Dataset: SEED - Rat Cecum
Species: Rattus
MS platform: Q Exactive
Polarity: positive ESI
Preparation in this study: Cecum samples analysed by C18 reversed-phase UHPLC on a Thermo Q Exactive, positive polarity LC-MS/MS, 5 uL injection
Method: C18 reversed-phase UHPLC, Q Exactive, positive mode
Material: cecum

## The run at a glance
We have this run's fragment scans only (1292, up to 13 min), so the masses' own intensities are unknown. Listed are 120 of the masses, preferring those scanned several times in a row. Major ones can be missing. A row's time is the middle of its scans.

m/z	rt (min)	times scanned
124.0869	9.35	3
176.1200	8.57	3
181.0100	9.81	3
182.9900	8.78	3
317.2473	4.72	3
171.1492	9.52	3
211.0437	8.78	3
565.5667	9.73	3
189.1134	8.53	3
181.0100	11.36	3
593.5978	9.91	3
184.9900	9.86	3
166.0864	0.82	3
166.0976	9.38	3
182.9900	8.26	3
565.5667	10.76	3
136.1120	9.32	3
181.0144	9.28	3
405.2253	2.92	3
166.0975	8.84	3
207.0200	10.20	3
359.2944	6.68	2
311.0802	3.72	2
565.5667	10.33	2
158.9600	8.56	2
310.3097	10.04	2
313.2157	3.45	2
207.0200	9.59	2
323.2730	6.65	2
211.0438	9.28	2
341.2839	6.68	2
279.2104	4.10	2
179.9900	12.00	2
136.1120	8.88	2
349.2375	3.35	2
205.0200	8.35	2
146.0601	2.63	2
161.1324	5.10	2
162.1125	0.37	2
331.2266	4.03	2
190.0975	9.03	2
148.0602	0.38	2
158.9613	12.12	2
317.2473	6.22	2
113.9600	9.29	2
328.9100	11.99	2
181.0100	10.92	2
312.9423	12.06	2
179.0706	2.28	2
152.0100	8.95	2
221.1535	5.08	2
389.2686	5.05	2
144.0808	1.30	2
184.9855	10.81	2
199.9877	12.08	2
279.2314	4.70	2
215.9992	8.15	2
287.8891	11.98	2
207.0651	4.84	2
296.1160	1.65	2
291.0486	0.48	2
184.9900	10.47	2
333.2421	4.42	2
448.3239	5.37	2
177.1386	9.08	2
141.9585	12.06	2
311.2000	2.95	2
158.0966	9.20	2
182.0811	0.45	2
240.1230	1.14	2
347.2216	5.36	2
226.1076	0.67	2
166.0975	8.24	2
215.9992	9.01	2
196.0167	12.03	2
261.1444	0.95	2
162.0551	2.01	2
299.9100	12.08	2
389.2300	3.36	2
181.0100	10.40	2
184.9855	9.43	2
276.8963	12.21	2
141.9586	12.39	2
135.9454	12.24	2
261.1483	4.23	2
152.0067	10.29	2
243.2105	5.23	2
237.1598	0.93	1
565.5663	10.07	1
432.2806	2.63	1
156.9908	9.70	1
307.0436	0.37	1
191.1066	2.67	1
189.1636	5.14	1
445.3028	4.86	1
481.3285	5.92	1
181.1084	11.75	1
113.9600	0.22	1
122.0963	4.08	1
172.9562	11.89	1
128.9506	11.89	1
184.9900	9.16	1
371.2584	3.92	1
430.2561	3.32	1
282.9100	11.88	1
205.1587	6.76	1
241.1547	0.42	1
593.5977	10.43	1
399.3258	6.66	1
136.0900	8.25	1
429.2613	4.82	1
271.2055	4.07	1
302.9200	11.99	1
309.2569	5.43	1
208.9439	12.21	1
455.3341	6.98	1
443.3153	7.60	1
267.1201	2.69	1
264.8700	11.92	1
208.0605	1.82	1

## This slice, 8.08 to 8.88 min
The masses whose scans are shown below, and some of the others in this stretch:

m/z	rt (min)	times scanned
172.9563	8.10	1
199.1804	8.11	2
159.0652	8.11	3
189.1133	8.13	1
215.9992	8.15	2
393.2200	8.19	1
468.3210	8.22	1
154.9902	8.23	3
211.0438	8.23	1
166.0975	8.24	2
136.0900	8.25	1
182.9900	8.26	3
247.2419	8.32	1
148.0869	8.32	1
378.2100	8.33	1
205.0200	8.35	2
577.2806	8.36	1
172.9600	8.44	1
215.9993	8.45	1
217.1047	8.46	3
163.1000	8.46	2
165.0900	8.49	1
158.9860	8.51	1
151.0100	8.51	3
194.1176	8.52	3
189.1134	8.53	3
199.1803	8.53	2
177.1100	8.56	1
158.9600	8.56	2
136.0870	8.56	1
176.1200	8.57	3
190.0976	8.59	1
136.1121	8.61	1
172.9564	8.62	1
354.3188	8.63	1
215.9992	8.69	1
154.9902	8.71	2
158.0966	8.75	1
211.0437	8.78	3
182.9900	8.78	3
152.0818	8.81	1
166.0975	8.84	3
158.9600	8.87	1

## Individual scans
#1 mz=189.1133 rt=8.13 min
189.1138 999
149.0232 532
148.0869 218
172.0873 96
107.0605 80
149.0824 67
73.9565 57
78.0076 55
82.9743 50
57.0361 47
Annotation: Ion formula C10H13N4+; adduct and structure open.

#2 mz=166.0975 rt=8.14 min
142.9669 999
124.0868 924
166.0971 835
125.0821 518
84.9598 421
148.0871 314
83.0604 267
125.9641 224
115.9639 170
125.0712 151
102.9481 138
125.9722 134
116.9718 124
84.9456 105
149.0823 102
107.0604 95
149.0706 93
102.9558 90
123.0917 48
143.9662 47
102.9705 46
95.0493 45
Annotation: Ion C8H12N3O+, likely [M+H]+ of C8H11N3O; structure open.

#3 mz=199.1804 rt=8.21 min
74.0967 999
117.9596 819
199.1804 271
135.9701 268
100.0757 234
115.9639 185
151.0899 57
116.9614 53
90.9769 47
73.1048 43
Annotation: Ion C11H23N2O+, likely [M+H]+ of C11H22N2O; structure open.

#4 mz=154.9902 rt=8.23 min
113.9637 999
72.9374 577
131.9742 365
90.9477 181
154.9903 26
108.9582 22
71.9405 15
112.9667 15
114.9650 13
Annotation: Likely inorganic or metal-containing ion. Estimated probability 0.80.

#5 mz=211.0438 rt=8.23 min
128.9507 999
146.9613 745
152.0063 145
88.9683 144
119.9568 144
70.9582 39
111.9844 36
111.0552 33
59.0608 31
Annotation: Likely inorganic or metal-containing ion. Estimated probability 0.80.

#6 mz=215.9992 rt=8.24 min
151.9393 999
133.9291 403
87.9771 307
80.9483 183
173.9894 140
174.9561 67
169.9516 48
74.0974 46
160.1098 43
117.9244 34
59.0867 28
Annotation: Likely inorganic or metal-containing ion. Estimated probability 0.80.

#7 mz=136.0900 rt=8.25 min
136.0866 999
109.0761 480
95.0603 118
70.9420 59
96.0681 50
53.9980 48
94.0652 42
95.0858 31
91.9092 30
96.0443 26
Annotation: Low-mass fragments fit 95.0858 C7H11+.

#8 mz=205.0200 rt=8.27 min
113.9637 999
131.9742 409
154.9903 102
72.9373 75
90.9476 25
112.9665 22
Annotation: Likely inorganic or metal-containing ion. Estimated probability 0.80.

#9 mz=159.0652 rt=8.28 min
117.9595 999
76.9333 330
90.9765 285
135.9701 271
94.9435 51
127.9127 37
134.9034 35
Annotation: Likely inorganic or metal-containing ion. Estimated probability 0.80.

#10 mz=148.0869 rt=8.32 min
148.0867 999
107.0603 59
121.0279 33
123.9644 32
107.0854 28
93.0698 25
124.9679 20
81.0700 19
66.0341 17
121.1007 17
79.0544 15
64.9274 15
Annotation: Ion formula C8H10N3+; adduct and structure open. This scan alone may not settle the call.

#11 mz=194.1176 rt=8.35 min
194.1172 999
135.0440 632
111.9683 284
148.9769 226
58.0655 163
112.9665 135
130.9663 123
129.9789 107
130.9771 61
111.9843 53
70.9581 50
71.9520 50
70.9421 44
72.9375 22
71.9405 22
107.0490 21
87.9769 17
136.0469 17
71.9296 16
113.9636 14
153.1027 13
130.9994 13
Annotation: Ion C11H16NO2+, likely [M]+ of C11H16NO2; structure open.

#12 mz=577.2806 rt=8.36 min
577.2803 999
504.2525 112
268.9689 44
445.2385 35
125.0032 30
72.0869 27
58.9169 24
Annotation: Mass differences fit C5H8O4 to 445.2385. Formula candidates: C29H46NaO8S+, score 0.36.

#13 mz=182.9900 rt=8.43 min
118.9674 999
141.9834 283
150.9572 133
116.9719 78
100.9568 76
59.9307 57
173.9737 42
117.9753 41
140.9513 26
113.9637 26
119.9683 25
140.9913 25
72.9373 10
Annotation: Likely inorganic or metal-containing ion. Estimated probability 0.80.

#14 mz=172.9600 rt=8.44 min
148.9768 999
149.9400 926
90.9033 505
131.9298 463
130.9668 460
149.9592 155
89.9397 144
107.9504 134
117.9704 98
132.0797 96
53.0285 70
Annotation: Likely inorganic or metal-containing ion. Estimated probability 0.80.

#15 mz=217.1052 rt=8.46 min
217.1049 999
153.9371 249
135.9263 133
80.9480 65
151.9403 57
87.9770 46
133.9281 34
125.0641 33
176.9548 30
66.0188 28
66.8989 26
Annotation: Likely inorganic or metal-containing ion. Estimated probability 0.80.

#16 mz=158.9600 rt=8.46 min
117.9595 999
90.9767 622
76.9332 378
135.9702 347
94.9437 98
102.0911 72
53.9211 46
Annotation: Likely inorganic or metal-containing ion. Estimated probability 0.80.

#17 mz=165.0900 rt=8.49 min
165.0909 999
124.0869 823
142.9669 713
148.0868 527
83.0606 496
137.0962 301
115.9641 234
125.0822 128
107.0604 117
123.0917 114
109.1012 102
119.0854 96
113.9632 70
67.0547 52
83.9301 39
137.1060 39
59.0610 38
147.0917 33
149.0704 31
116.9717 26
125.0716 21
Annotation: Mass differences fit CO to 137.0962, CH2O2 to 119.0854. Low-mass fragments fit 148.0868 C8H10N3+, 137.0962 C9H13O+, 124.0869 C6H10N3+, 123.0917 C7H11N2+, 119.0854 C9H11+, 109.1012 C8H13+, 107.0604 C6H7N2+, 67.0547 C5H7+.

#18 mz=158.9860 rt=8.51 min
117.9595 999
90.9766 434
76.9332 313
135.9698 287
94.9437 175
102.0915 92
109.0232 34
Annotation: Likely inorganic or metal-containing ion. Estimated probability 0.80.

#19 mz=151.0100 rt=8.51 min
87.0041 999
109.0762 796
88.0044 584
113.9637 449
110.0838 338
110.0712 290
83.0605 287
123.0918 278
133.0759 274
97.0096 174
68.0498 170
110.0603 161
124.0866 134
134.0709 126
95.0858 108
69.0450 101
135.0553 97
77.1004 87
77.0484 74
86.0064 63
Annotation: No confident match or formula.

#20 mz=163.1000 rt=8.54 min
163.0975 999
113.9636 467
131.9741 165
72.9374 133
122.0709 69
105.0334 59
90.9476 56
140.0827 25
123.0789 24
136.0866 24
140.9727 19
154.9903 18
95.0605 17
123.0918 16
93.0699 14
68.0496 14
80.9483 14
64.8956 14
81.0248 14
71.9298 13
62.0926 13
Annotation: Unassigned.

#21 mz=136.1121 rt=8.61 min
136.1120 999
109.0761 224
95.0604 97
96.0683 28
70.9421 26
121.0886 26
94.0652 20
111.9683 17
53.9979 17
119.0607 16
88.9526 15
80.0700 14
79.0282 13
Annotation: Ion formula C9H14N+; adduct and structure open.

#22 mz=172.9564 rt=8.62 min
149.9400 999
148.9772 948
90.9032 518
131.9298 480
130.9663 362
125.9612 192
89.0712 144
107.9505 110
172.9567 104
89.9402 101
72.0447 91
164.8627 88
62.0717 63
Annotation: Likely inorganic or metal-containing ion. Estimated probability 0.80.

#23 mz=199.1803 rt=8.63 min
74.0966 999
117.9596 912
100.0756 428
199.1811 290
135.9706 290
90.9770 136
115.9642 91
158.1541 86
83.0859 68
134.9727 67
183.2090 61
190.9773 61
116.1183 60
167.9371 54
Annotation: Ion C11H23N2O+, likely [M+H]+ of C11H22N2O; structure open. Estimated probability 0.76.
Fragment ions: 199.1811 = C11H23N2O+ (precursor) | 158.1541 = C9H20NO+ loss of C2H3N | 100.0756 = C5H10NO+ loss of C6H13N | 83.0859 = C6H11+ | 74.0966 = C4H12N+
Ranked candidates for C11H22N2O [M+H]+: 3-cyclohexyl-1,1-diethylurea, CCN(CC)C(=O)NC1CCCCC1: 0.49 | none of these: 0.51

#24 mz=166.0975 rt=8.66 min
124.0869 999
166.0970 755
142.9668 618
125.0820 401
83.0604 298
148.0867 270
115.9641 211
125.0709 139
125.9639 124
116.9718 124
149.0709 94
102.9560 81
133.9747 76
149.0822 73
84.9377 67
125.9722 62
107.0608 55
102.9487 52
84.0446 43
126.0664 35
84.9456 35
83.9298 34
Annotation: Ion C8H12N3O+, likely [M+H]+ of C8H11N3O; structure open. Estimated probability 0.81.
Fragment ions: 166.0970 = C8H12N3O+ (precursor) | 149.0709 = C8H9N2O+ loss of NH3 | 148.0867 = C8H10N3+ loss of H2O | 125.0709 = C6H9N2O+ loss of C2H3N | 124.0869 = C6H10N3+ loss of C2H2O | 107.0608 = C6H7N2+ loss of C2H5NO | 84.0446 = C4H6NO+ loss of C4H6N2 | 83.0604 = C4H7N2+ loss of C4H5NO

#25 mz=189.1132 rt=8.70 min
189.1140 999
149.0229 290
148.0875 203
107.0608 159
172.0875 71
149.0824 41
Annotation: Ion formula C10H13N4+; adduct and structure open. Estimated probability 0.92.
Fragment ions: 189.1140 = C10H13N4+ (precursor) | 172.0875 = C10H10N3+ loss of NH3 | 149.0824 = C7H9N4+ loss of C3H4 | 148.0875 = C8H10N3+ loss of C2H3N | 107.0608 = C6H7N2+ loss of C4H6N2

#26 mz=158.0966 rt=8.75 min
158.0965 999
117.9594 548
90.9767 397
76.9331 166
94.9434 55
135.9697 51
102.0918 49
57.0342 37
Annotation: Likely inorganic or metal-containing ion. This scan alone may not settle the call. Estimated probability 0.78.

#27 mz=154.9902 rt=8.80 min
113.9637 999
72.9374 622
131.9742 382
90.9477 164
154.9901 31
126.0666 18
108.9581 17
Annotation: Likely inorganic or metal-containing ion. Estimated probability 0.80.

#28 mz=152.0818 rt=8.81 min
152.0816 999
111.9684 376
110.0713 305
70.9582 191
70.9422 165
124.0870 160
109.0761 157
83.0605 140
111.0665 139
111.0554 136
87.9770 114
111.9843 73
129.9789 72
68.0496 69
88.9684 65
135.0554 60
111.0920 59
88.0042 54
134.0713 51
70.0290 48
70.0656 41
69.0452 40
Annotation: Best ion formula, uncertain: C7H10N3O+.

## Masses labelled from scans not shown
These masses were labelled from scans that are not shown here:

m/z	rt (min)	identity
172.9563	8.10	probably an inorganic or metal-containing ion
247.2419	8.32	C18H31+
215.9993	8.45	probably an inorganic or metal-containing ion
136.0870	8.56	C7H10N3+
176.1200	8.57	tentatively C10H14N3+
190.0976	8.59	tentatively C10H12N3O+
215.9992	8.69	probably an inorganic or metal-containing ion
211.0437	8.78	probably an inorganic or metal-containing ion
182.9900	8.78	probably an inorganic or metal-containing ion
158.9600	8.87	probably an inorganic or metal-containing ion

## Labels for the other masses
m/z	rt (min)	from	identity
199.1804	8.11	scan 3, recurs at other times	probably C11H22N2O [M+H]+ (perhaps background, or a peak's tail)
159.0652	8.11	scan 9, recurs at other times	probably an inorganic or metal-containing ion (perhaps background, or a peak's tail)
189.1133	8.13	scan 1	probably C10H13N4+
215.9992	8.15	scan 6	probably an inorganic or metal-containing ion
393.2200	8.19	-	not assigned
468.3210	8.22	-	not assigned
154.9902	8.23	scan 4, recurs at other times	probably an inorganic or metal-containing ion (perhaps background, or a peak's tail)
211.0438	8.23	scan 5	probably an inorganic or metal-containing ion
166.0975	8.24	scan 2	probably C8H11N3O [M+H]+
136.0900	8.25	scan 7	not assigned
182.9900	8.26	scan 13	probably an inorganic or metal-containing ion
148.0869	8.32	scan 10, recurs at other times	probably C8H10N3+ (perhaps background, or a peak's tail)
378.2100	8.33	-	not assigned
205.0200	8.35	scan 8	probably an inorganic or metal-containing ion
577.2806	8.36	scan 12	not assigned
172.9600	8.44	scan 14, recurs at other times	probably an inorganic or metal-containing ion (perhaps background, or a peak's tail)
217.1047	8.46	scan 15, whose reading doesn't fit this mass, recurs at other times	not assigned (perhaps background, or a peak's tail)
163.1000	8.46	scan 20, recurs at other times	not assigned (perhaps background, or a peak's tail)
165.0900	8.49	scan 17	not assigned
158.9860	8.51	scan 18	probably an inorganic or metal-containing ion
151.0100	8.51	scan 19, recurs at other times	not assigned (perhaps background, or a peak's tail)
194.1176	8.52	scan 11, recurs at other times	probably C11H16NO2 [M]+ (perhaps background, or a peak's tail)
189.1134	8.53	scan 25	C10H13N4+
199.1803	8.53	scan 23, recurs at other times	probably C11H22N2O [M+H]+ (perhaps background, or a peak's tail)
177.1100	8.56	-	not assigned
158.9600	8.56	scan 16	probably an inorganic or metal-containing ion
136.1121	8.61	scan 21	probably C9H14N+
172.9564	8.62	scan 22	probably an inorganic or metal-containing ion
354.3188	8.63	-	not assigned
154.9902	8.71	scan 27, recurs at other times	probably an inorganic or metal-containing ion (perhaps background, or a peak's tail)
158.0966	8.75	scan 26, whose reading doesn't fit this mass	not assigned
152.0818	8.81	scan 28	tentatively C7H10N3O+
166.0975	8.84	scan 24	probably C8H11N3O [M+H]+